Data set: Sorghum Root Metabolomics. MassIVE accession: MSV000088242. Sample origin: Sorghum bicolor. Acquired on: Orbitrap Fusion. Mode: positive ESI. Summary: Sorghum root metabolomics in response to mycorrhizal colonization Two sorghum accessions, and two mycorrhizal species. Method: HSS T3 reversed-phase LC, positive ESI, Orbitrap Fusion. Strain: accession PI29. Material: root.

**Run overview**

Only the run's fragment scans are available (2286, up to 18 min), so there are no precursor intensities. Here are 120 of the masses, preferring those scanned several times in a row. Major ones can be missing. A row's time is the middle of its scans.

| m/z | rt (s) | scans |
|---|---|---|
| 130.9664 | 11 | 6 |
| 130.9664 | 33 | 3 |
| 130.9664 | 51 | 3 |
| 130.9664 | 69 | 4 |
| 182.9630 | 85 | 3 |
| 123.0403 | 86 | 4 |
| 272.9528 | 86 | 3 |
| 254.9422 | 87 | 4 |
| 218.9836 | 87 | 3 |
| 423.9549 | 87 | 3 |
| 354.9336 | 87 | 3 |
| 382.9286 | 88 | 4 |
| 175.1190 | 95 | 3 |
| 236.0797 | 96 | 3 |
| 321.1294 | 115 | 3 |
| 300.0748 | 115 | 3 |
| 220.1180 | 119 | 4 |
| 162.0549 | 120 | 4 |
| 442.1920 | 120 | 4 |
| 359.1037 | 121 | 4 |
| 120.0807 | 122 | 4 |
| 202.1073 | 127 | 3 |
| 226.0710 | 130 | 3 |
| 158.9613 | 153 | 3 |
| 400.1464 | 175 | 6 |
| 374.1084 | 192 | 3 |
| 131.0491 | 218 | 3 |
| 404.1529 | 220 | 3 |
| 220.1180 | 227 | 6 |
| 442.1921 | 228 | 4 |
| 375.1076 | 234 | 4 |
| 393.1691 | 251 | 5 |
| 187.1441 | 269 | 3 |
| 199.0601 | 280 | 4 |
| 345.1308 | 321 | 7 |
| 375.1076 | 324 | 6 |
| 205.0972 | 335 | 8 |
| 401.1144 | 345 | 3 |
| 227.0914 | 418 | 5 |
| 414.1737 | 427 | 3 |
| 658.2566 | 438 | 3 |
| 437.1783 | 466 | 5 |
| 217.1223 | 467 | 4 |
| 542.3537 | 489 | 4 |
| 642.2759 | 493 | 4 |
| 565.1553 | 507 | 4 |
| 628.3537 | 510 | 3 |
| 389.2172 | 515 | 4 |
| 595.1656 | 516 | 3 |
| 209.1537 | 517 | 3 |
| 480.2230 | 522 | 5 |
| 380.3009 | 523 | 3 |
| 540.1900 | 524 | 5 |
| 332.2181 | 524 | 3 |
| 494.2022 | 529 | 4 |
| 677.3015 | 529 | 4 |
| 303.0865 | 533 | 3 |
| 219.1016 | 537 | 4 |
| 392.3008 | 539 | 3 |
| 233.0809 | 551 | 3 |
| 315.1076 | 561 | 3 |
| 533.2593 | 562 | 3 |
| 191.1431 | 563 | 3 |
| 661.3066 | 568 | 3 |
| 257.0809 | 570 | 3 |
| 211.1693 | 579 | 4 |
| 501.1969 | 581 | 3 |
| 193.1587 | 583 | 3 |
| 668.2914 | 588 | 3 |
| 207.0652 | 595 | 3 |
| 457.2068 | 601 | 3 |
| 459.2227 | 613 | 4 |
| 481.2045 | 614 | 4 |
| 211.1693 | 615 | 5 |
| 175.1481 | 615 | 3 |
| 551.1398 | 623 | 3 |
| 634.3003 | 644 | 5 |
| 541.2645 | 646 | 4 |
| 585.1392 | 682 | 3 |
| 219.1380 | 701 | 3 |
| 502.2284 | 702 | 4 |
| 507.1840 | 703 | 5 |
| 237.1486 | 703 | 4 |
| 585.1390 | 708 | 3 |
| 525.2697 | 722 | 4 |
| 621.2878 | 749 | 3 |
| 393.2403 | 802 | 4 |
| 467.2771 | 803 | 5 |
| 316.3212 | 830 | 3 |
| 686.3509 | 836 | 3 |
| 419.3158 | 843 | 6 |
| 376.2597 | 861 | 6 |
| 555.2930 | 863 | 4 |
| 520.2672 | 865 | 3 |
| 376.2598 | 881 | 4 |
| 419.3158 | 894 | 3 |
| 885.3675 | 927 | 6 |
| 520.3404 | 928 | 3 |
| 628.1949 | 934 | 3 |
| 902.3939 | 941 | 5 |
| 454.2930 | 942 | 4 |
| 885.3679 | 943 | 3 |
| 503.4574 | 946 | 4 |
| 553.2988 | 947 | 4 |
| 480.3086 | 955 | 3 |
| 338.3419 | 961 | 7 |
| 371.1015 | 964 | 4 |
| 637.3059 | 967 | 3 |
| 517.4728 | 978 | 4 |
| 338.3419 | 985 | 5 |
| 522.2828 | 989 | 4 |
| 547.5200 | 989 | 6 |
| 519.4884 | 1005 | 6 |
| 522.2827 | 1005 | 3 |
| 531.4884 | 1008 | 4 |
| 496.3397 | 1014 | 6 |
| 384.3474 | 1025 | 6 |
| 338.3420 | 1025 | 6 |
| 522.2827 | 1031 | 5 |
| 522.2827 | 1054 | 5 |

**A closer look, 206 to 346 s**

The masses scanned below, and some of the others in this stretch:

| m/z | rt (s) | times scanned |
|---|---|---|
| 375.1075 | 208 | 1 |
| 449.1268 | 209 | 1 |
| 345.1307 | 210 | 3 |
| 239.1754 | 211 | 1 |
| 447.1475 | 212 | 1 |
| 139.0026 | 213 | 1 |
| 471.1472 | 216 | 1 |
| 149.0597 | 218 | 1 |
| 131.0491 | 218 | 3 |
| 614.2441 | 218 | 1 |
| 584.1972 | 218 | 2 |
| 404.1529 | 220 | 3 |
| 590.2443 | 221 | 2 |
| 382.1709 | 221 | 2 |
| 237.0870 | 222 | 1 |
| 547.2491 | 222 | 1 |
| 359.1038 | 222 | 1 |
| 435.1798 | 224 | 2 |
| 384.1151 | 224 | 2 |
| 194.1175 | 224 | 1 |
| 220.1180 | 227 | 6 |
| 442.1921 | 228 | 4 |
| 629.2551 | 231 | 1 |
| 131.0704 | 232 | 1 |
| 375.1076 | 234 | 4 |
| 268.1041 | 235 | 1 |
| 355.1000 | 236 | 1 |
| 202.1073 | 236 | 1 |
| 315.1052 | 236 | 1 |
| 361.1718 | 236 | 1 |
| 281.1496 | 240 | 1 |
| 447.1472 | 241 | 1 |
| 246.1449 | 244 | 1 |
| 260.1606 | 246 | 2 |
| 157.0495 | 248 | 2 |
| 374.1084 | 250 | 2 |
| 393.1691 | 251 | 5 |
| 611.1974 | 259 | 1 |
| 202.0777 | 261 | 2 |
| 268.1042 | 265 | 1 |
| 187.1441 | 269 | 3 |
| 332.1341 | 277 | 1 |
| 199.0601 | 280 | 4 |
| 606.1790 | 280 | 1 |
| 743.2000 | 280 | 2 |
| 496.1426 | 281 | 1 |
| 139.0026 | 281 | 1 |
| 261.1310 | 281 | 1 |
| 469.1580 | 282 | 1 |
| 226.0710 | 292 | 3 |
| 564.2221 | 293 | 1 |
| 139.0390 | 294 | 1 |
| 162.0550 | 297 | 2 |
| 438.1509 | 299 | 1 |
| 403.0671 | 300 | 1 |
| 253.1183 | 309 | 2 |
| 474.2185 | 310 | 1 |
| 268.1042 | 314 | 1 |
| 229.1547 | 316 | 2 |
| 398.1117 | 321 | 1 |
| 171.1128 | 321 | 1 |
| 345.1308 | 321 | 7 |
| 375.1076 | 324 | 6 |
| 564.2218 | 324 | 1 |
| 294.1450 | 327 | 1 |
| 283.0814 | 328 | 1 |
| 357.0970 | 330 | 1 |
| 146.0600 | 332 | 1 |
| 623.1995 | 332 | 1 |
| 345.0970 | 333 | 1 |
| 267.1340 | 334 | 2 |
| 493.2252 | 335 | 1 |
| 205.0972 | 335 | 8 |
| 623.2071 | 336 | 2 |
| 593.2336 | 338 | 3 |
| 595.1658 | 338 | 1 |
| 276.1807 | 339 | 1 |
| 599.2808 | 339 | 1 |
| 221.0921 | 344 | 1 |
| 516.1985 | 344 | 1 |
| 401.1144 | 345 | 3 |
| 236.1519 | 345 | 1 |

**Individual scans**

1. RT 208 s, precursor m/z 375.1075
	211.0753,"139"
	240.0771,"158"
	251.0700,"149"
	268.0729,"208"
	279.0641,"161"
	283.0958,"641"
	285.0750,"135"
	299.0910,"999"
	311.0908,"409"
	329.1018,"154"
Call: Neutral losses: CH2O2 to 329.1018, CH2O2 + H2O to 311.0908. No formula scored well. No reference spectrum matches.

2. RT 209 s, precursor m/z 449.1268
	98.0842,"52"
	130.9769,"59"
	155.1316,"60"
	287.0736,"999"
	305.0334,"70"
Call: Best ion formula, uncertain: C16H26NaO13+.

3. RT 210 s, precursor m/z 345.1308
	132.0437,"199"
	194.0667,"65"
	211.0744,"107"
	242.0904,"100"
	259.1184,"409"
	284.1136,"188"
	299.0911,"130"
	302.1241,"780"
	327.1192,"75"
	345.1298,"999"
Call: Probably not a sample metabolite as such: calcium adduct ion, CaC11H26N2O6Na+.

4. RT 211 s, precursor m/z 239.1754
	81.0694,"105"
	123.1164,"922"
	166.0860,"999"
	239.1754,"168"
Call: C13H23N2O2+; most likely C13H22N2O2 as [M+H]+. No structure assigned.
Ranked candidates for C13H22N2O2 [M+H]+: 1-(2,2,6,6-tetramethylpiperidin-4-yl)pyrrolidine-2,5-dione, CC1(C)CC(N2C(=O)CCC2=O)CC(C)(C)N1 49%; 1-(2,2,6,6-tetramethylpiperidin-4-yl)pyrrolidine-2,4-dione, CC1(C)CC(N2CC(=O)CC2=O)CC(C)(C)N1 12%; 3-(2,2,6,6-tetramethylpiperidin-4-yl)pyrrolidine-2,5-dione, CC1(C)CC(C2CC(=O)NC2=O)CC(C)(C)N1 4%; none of these 35%
Fragment ions: 239.1754: C13H23N2O2+ (precursor); 166.0860: C9H12NO2+; 123.1164: C9H15+; 81.0694: C6H9+

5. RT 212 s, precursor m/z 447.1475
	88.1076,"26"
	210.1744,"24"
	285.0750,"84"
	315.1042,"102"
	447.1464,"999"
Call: Best ion formula, uncertain: C17H28NaO12+. Another ion of the same compound would help confirm this.

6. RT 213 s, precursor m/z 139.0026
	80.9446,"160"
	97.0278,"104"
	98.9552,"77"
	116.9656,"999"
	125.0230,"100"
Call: Reads as inorganic or metal-containing ion.

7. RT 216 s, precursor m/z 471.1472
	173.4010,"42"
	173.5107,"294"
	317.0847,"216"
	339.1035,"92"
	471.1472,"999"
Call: C19H28NaO12+; most likely C19H28O12 as [M+Na]+. No structure assigned.

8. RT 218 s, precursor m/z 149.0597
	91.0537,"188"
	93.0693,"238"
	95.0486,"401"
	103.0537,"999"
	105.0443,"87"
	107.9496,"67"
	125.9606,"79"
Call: Composition C9H9O2+; not identified further.
Fragment ions: 103.0537: C8H7+; 95.0486: C6H7O+; 93.0693: C7H9+; 91.0537: C7H7+

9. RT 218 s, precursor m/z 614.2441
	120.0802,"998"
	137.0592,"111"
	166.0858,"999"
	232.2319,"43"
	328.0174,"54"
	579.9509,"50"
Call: Candidate ion formulas, none certain: C28H40NO14+ 0.62. If right, neutral C28H36O14, [M+NH4]+. Assuming C28H40NO14+: fragments: 166.0858 C9H12NO2+, 137.0592 C8H9O2+. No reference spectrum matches.

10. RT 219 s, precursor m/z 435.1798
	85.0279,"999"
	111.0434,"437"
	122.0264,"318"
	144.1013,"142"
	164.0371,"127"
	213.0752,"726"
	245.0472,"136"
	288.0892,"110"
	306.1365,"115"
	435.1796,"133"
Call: Neutral losses: C5H7NO3 to 306.1365. Candidate ion formulas, none certain: C18H31N2O8S+ 0.74. Assuming C18H31N2O8S+: fragment formulas: 306.1365 C13H24NO5S+, 288.0892 C12H18NO5S+, 245.0472 C10H13O5S+, 213.0752 C10H13O5+, 164.0371 C5H10NO3S+, 144.1013 C7H14NO2+, 122.0264 C3H8NO2S+, 111.0434 C6H7O2+, 85.0279 C4H5O2+. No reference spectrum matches.

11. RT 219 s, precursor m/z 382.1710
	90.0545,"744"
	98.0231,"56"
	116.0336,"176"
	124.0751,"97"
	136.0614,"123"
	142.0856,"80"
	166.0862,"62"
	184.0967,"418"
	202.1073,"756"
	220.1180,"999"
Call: Tentatively CC(C)(COC1OC(CO)C(O)C(O)C1O)C(O)C(=O)NCCC(=O)O or a related isomer (C15H27NO10, [M+H]+).
Ranked candidates for C15H27NO10 [M+H]+: CC(C)(COC1OC(CO)C(O)C(O)C1O)C(O)C(=O)NCCC(=O)O 20%; none of these 80%
Fragment ions: 220.1180: C9H18NO5+; 202.1073: C9H16NO4+; 184.0967: C9H14NO3+; 166.0862: C9H12NO2+; 142.0856: C7H12NO2+; 124.0751: C7H10NO+; 116.0336: C4H6NO3+; 98.0231: C4H4NO2+; 90.0545: C3H8NO2+

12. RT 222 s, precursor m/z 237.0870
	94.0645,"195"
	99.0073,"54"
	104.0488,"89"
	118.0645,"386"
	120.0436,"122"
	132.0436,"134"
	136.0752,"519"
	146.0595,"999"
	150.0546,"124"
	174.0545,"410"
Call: Level 3: C11H12N2O4 | [M+H]+ | Formylkynurenine or isomer | C(=O)(O)C(N)CC(=O)c1ccccc1NC=O.
Fragment ions: 174.0545: C10H8NO2+; 150.0546: C8H8NO2+; 146.0595: C9H8NO+; 136.0752: C8H10NO+; 132.0436: C8H6NO+; 120.0436: C7H6NO+; 118.0645: C8H8N+; 104.0488: C7H6N+; 99.0073: C4H3O3+; 94.0645: C6H8N+

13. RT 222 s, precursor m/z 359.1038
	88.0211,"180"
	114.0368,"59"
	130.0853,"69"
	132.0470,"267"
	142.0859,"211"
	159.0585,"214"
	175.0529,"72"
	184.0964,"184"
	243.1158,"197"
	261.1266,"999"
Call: Tentatively Phosphopantetheine, CC(C)(COP(=O)(O)O)C(O)C(=O)NCCC(=O)NCCS or a related isomer (C11H23N2O7PS, [M+H]+).
Ranked candidates for C11H23N2O7PS [M+H]+: Phosphopantetheine, CC(C)(COP(=O)(O)O)C(O)C(=O)NCCC(=O)NCCS 48%; none of these 52%
Fragment ions: 261.1266: C11H21N2O3S+; 243.1158: C9H24O3PS+; 184.0964: C9H14NO3+; 175.0529: C6H11N2O2S+; 159.0585: C6H11N2OS+; 142.0859: C7H12NO2+; 132.0470: C5H10NOS+; 130.0853: C6H12NO2+; 114.0368: C5H8NS+; 88.0211: C3H6NS+

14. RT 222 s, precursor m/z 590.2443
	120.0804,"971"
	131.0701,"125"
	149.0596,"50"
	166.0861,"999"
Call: Composition C26H40NO14+; not identified further.
Fragment ions: 166.0861: C9H12NO2+; 149.0596: C9H9O2+; 131.0701: C6H11O3+; 120.0804: C8H10N+

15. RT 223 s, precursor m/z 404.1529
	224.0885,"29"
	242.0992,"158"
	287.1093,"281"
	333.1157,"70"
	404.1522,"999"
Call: Appears at about the same time as scan 11, and together they fit one molecule, C15H27NO10, as [M+H]+ there and [M+Na]+ here. The ion is then C15H27NNaO10+.
Ranked candidates for C15H27NO10 [M+Na]+: CC(C)(COC1OC(CO)C(O)C(O)C1O)C(O)C(=O)NCCC(=O)O 19%; none of these 81%
Fragment ions: 404.1522: C15H27NNaO10+ (precursor); 333.1157: C14H21O9+; 287.1093: C11H20NaO7+; 242.0992: C9H17NNaO5+; 224.0885: C9H15NNaO4+

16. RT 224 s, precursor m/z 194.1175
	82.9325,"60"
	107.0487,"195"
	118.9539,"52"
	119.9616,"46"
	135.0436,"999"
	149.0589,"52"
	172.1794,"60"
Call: Composition C11H16NO2+; not identified further.
Fragment ions: 149.0589: C9H9O2+; 135.0436: C8H7O2+; 107.0487: C7H7O+

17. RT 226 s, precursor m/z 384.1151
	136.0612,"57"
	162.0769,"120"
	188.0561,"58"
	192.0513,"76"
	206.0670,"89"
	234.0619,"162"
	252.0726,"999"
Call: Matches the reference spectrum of S-N6-succinyladenosine. Formula C14H17N5O8, ion [M+H]+, structure O=C(O)CC(Nc1ncnc2c1ncn2C1OC(CO)C(O)C1O)C(=O)O.
Fragment ions: 252.0726: C9H10N5O4+ from *n1cnc2c(NC(CC(=O)O)C(=O)O)ncnc21; 234.0619: C9H8N5O3+; 206.0670: C8H8N5O2+; 192.0513: C7H6N5O2+; 188.0561: C8H6N5O+; 162.0769: C7H8N5+; 136.0612: C5H6N5+ protonated adenine

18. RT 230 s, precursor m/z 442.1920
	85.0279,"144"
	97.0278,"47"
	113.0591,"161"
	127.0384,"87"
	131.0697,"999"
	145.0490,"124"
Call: C17H32NO12+; most likely C17H28O12 as [M+NH4]+. No structure assigned.
Fragment ions: 145.0490: C6H9O4+; 131.0697: C6H11O3+; 127.0384: C6H7O3+; 113.0591: C6H9O2+; 97.0278: C5H5O2+; 85.0279: C4H5O2+

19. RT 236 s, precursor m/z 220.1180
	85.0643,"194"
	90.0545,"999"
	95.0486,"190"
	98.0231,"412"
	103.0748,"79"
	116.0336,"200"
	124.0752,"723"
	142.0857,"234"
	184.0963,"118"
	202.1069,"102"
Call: Neutral formula C9H17NO5 ([M+H]+); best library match pantothenic acid, SMILES CC(C)(CO)C(O)C(=O)NCCC(=O)O.
Fragment ions: 202.1069: C9H16NO4+; 184.0963: C9H14NO3+; 142.0857: C7H12NO2+; 124.0752: C7H10NO+; 116.0336: C4H6NO3+ from *C(=O)NCCC(=O)O; 98.0231: C4H4NO2+; 95.0486: C6H7O+; 90.0545: C3H8NO2+; 85.0643: C5H9O+

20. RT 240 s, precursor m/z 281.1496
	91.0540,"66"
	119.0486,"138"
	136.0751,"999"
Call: [M+H]+ of C14H20N2O4: Tyrosyl-Valine, CC(C)C(NC(=O)C(N)Cc1ccc(O)cc1)C(=O)O, or an isomer much like it.
Fragment ions: 136.0751: C8H10NO+; 119.0486: C8H7O+; 91.0540: C7H7+

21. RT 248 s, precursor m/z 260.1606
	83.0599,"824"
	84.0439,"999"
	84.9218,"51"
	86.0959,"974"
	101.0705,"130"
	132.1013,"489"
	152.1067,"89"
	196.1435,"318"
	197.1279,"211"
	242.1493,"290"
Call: C11H22N3O4+; most likely C11H21N3O4 as [M+H]+. No structure assigned.
Ranked candidates for C11H21N3O4 [M+H]+: Gln-Leu, CC(C)CC(NC(=O)C(N)CCC(N)=O)C(=O)O 8%; Gln-Ile, CCC(C)C(NC(=O)C(N)CCC(N)=O)C(=O)O 3%; none of these 89%
Fragment ions: 242.1493: C11H20N3O3+; 197.1279: C10H17N2O2+; 196.1435: C10H18N3O+; 152.1067: C9H14NO+; 132.1013: C6H14NO2+; 101.0705: C4H9N2O+; 86.0959: C5H12N+; 84.0439: C4H6NO+; 83.0599: C4H7N2+

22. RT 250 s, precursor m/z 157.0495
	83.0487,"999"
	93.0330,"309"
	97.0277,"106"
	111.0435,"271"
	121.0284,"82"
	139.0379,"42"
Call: C7H9O4+; most likely C7H8O4 as [M+H]+. No structure assigned.
Ranked candidates: shikimic acid, O=C(O)C1=CC(O)C(O)C(O)C1 as [M+H-H2O]+ 17%; Epoxydon, O=C1C(CO)=CC(O)C2OC12 as [M+H]+ 7%; 3-methyl-cis,cis-muconic acid, CC(C=CC(=O)O)=CC(=O)O as [M+H]+ 4%; oxysporone, O=C1CC2C(O)C=COC2O1 as [M+H]+ 3%; Doederleinic acid, O=C(O)C1=CC(O)C2OC2C1 as [M+H]+ 3%; none of these 66%
Fragment ions: 139.0379: C7H7O3+; 121.0284: C7H5O2+; 111.0435: C6H7O2+; 97.0277: C5H5O2+; 93.0330: C6H5O+; 83.0487: C5H7O+

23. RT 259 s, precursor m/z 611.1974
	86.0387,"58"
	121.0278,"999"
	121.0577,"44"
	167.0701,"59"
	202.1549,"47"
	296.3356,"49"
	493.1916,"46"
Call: Composition C28H35O15+; not identified further.
Fragment ions: 167.0701: C9H11O3+; 121.0278: C7H5O2+

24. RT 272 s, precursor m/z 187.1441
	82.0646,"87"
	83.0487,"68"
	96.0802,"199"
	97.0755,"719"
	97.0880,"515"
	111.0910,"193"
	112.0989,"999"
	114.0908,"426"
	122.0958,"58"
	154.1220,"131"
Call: C9H19N2O2+; most likely C9H18N2O2 as [M+H]+. No structure assigned.
Fragment ions: 122.0958: C8H12N+; 114.0908: C6H12NO+; 111.0910: C6H11N2+; 97.0755: C5H9N2+; 96.0802: C6H10N+; 83.0487: C5H7O+; 82.0646: C5H8N+

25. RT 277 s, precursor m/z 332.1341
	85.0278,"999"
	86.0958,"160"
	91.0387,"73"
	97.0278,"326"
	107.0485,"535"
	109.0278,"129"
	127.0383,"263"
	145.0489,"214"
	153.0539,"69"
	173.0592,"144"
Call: Composition C14H22NO8+; not identified further. Likely class: Organooxygen compounds.
Fragment ions: 173.0592: C11H9O2+; 153.0539: C8H9O3+; 145.0489: C6H9O4+; 127.0383: C6H7O3+; 109.0278: C6H5O2+; 107.0485: C7H7O+; 97.0278: C5H5O2+; 91.0387: C3H7O3+; 85.0278: C4H5O2+

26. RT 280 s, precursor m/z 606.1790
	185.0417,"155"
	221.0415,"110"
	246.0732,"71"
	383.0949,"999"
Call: Candidate ion formulas, none certain: C26H33NNaO14+ 0.16. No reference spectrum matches.

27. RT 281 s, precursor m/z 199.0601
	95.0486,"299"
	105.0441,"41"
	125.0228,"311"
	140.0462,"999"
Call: Syringic acid, C9H10O5, [M+H]+, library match (level 2). SMILES COc1cc(C(=O)O)cc(OC)c1O.
Fragment ions: 140.0462: C7H8O3+•; 125.0228: C6H5O3+; 95.0486: C6H7O+

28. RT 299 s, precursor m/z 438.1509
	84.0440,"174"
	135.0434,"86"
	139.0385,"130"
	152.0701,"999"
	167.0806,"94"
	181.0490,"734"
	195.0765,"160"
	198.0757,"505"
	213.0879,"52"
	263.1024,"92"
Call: Composition C19H24N3O9+; not identified further.
Fragment ions: 263.1024: C13H15N2O4+; 198.0757: C9H12NO4+; 195.0765: C9H11N2O3+; 181.0490: C9H9O4+; 167.0806: C8H11N2O2+; 152.0701: C8H10NO2+; 139.0385: C7H7O3+; 135.0434: C8H7O2+; 84.0440: C4H6NO+

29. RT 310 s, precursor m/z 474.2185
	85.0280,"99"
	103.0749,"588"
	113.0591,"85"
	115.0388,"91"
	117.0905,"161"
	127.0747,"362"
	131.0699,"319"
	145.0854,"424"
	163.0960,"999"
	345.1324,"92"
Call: C18H36NO13+; most likely C18H32O13 as [M+NH4]+. No structure assigned.
Fragment ions: 163.0960: C7H15O4+; 145.0854: C7H13O3+; 131.0699: C6H11O3+; 127.0747: C7H11O2+; 117.0905: C6H13O2+; 115.0388: C5H7O3+; 113.0591: C6H9O2+; 103.0749: C5H11O2+; 85.0280: C4H5O2+

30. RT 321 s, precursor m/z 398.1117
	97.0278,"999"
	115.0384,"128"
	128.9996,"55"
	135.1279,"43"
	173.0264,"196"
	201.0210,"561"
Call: Best ion formula, uncertain: C14H24NO10S+.
Fragment ions: 201.0210: C8H9O4S+; 173.0264: C7H9O3S+; 128.9996: C5H5O2S+; 115.0384: C5H7O3+; 97.0278: C5H5O2+

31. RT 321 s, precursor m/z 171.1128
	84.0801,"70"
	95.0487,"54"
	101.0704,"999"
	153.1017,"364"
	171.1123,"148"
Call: C8H15N2O2+; most likely C8H14N2O2 as [M+H]+. No structure assigned.
Fragment ions: 171.1123: C8H15N2O2+ (precursor); 153.1017: C8H13N2O+; 101.0704: C4H9N2O+; 95.0487: C6H7O+; 84.0801: C5H10N+

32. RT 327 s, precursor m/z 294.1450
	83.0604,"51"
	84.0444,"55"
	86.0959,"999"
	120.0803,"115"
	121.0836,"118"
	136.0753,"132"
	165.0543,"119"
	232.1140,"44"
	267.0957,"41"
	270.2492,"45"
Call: Composition C14H20N3O4+; not identified further. Likely class: Carboxylic acids and derivatives.
Fragment ions: 165.0543: C9H9O3+; 136.0753: C8H10NO+; 120.0803: C8H10N+; 86.0959: C5H12N+; 84.0444: C4H6NO+; 83.0604: C4H7N2+

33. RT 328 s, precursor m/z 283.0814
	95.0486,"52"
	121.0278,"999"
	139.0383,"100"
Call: Composition C13H15O7+; not identified further.
Fragment ions: 139.0383: C7H7O3+; 121.0278: C7H5O2+; 95.0486: C6H7O+

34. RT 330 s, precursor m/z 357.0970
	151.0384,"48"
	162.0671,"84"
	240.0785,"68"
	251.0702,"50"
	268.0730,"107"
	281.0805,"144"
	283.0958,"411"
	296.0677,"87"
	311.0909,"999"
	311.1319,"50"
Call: Composition C19H17O7+; not identified further.
Fragment ions: 311.0909: C18H15O5+; 283.0958: C17H15O4+; 281.0805: C17H13O4+; 251.0702: C16H11O3+; 151.0384: C8H7O3+

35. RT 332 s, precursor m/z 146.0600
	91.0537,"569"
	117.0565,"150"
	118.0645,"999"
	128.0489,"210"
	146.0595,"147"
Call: Composition C9H8NO+; not identified further. May be an in-source fragment.
Fragment ions: 146.0595: C9H8NO+ (precursor); 128.0489: C9H6N+; 118.0645: C8H8N+; 117.0565: C8H7N+•; 91.0537: C7H7+

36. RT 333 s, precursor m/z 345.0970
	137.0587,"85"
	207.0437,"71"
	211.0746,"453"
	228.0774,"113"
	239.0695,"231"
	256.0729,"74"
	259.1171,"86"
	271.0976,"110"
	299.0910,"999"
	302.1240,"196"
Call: C18H17O7+; most likely C18H16O7 as [M+H]+. No structure assigned.
Ranked candidates for C18H16O7 [M+H]+: COc1cc(-c2oc3cc(OC)c(O)cc3c2CC(=O)O)ccc1O (in silico) 16%; COc1cc(C=O)cc(-c2cc(C=CC(=O)O)cc(OC)c2O)c1O 7%; none of these 77%
Fragment ions: 299.0910: C17H15O5+; 239.0695: C15H11O3+; 228.0774: C14H12O3+•; 211.0746: C14H11O2+; 137.0587: C8H9O2+

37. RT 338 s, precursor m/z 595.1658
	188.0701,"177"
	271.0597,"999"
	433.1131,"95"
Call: Composition C27H31O15+; not identified further.
Fragment ions: 271.0597: C15H11O5+

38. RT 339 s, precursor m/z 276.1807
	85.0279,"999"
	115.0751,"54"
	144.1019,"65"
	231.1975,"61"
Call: Composition C13H26NO5+; not identified further.
Fragment ions: 144.1019: C7H14NO2+; 115.0751: C6H11O2+; 85.0279: C4H5O2+

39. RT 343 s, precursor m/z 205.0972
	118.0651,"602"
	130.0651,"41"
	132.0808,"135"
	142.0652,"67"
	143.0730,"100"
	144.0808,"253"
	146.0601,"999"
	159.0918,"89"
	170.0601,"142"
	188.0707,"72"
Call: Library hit: Tryptophan; C11H12N2O2; [M+H]+; NC(Cc1c[nH]c2ccccc12)C(=O)O.
Fragment ions: 188.0707: C11H10NO2+; 170.0601: C11H8NO+; 159.0918: C10H11N2+ tryptophan immonium; 146.0601: C9H8NO+; 144.0808: C10H10N+; 143.0730: C10H9N+•; 142.0652: C10H8N+; 132.0808: C9H10N+ from *Cc1c[nH]c2ccccc12; 130.0651: C9H8N+ indolylmethyl (quinolinium); 118.0651: C8H8N+ from *c1c[nH]c2ccccc12

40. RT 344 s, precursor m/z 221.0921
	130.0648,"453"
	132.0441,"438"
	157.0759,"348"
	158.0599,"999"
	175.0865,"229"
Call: C11H13N2O3+; most likely C11H12N2O3 as [M+H]+. No structure assigned.
Ranked candidates for C11H12N2O3 [M+H]+: Oxindolylalanine, NC(CC1C(=O)Nc2ccccc21)C(=O)O 39%; 2-amino-3-(3-hydroxyindol-3-yl)propanoic acid, NC(CC1(O)C=Nc2ccccc21)C(=O)O 5%; 2-(3-amino-2-oxo-3,4-dihydro-1H-quinolin-4-yl)acetic acid, NC1C(=O)Nc2ccccc2C1CC(=O)O 4%; NC1CC2(O)C(O)c3ccccc3N2C1=O (in silico) 3%; none of these 49%
Fragment ions: 175.0865: C10H11N2O+; 158.0599: C10H8NO+; 157.0759: C10H9N2+; 132.0441: C8H6NO+; 130.0648: C9H8N+

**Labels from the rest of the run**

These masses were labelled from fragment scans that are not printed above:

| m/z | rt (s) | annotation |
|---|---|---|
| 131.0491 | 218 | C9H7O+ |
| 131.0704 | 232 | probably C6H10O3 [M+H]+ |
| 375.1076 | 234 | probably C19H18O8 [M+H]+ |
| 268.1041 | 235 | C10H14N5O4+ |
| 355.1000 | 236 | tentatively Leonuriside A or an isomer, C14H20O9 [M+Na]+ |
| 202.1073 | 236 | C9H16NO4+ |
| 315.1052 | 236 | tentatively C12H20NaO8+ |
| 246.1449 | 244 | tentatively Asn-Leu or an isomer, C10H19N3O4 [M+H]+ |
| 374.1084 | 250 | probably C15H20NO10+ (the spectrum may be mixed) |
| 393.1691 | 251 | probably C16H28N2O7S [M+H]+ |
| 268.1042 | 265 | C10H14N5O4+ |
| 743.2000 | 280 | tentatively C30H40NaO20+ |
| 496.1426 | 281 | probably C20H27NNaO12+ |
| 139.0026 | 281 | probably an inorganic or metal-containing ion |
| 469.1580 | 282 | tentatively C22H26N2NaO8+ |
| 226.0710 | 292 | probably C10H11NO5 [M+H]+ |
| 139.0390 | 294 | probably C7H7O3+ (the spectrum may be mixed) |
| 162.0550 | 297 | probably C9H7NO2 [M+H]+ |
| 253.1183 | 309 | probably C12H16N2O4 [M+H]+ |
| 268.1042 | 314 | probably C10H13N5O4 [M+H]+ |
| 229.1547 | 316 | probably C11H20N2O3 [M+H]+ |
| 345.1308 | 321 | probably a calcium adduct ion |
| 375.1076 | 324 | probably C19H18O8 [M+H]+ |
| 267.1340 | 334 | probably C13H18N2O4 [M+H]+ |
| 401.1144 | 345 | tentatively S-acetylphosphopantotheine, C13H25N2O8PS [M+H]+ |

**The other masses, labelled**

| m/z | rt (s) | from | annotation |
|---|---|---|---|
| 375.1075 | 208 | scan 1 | unknown |
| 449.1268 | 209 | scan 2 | tentatively C16H26NaO13+ |
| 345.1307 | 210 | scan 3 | probably a calcium adduct ion |
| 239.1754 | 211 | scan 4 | probably C13H22N2O2 [M+H]+ |
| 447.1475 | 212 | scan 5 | tentatively C17H28NaO12+ |
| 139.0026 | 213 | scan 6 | probably an inorganic or metal-containing ion |
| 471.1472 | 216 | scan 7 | probably C19H28O12 [M+Na]+ |
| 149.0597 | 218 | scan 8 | C9H9O2+ |
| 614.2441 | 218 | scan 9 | unknown |
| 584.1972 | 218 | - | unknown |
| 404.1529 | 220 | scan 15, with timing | probably [M+Na]+ of the molecule that gives 382.1709 (C15H27NO10) |
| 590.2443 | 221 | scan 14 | C26H40NO14+ |
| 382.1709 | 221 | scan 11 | tentatively CC(C)(COC1OC(CO)C(O)C(O)C1O)C(O)C(=O)NCCC(=O)O or an isomer, C15H27NO10 [M+H]+ |
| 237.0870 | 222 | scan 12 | tentatively Formylkynurenine or an isomer, C11H12N2O4 [M+H]+ |
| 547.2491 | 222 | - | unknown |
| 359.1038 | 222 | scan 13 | tentatively Phosphopantetheine or an isomer, C11H23N2O7PS [M+H]+ |
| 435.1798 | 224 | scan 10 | unknown |
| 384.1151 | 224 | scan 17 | putatively S-N6-succinyladenosine, C14H17N5O8 [M+H]+ |
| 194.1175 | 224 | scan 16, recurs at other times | C11H16NO2+ (perhaps background, or a peak's tail) |
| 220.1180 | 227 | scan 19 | putatively pantothenic acid, C9H17NO5 [M+H]+ |
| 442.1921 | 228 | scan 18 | probably C17H28O12 [M+NH4]+ |
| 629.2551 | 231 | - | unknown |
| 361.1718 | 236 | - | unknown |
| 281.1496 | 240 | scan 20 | Tyrosyl-Valine or an isomer, C14H20N2O4 [M+H]+ |
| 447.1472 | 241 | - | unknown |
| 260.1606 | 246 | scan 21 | probably C11H21N3O4 [M+H]+ |
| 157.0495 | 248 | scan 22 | probably C7H8O4 [M+H]+ |
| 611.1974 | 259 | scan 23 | C28H35O15+ |
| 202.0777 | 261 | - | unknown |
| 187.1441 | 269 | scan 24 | probably C9H18N2O2 [M+H]+ |
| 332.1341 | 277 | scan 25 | C14H22NO8+ |
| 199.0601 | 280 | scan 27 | putatively Syringic acid, C9H10O5 [M+H]+ |
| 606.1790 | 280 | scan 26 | unknown |
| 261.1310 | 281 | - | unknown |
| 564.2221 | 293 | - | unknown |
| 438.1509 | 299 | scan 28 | C19H24N3O9+ |
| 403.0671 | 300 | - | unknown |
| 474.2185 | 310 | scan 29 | probably C18H32O13 [M+NH4]+ |
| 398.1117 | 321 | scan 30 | tentatively C14H24NO10S+ |
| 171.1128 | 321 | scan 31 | probably C8H14N2O2 [M+H]+ |
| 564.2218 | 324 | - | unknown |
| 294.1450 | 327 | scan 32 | C14H20N3O4+ |
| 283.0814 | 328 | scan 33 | C13H15O7+ |
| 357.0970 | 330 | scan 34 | C19H17O7+ |
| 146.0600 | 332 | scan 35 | C9H8NO+ |
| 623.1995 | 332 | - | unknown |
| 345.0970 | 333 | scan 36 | probably C18H16O7 [M+H]+ |
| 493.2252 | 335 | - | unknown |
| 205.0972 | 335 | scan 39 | putatively Tryptophan, C11H12N2O2 [M+H]+ |
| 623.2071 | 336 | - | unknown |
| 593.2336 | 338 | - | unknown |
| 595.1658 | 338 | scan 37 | C27H31O15+ |
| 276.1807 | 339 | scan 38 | C13H26NO5+ |
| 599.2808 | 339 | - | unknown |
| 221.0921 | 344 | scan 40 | probably C11H12N2O3 [M+H]+ |
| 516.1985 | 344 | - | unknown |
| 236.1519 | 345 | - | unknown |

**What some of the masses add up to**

- At 221 s, 2 masses probably come from one molecule, tentatively CC(C)(COC1OC(CO)C(O)C(O)C1O)C(O)C(=O)NCCC(=O)O or an isomer (C15H27NO10): 382.1709 [M+H]+ and 404.1529 [M+Na]+.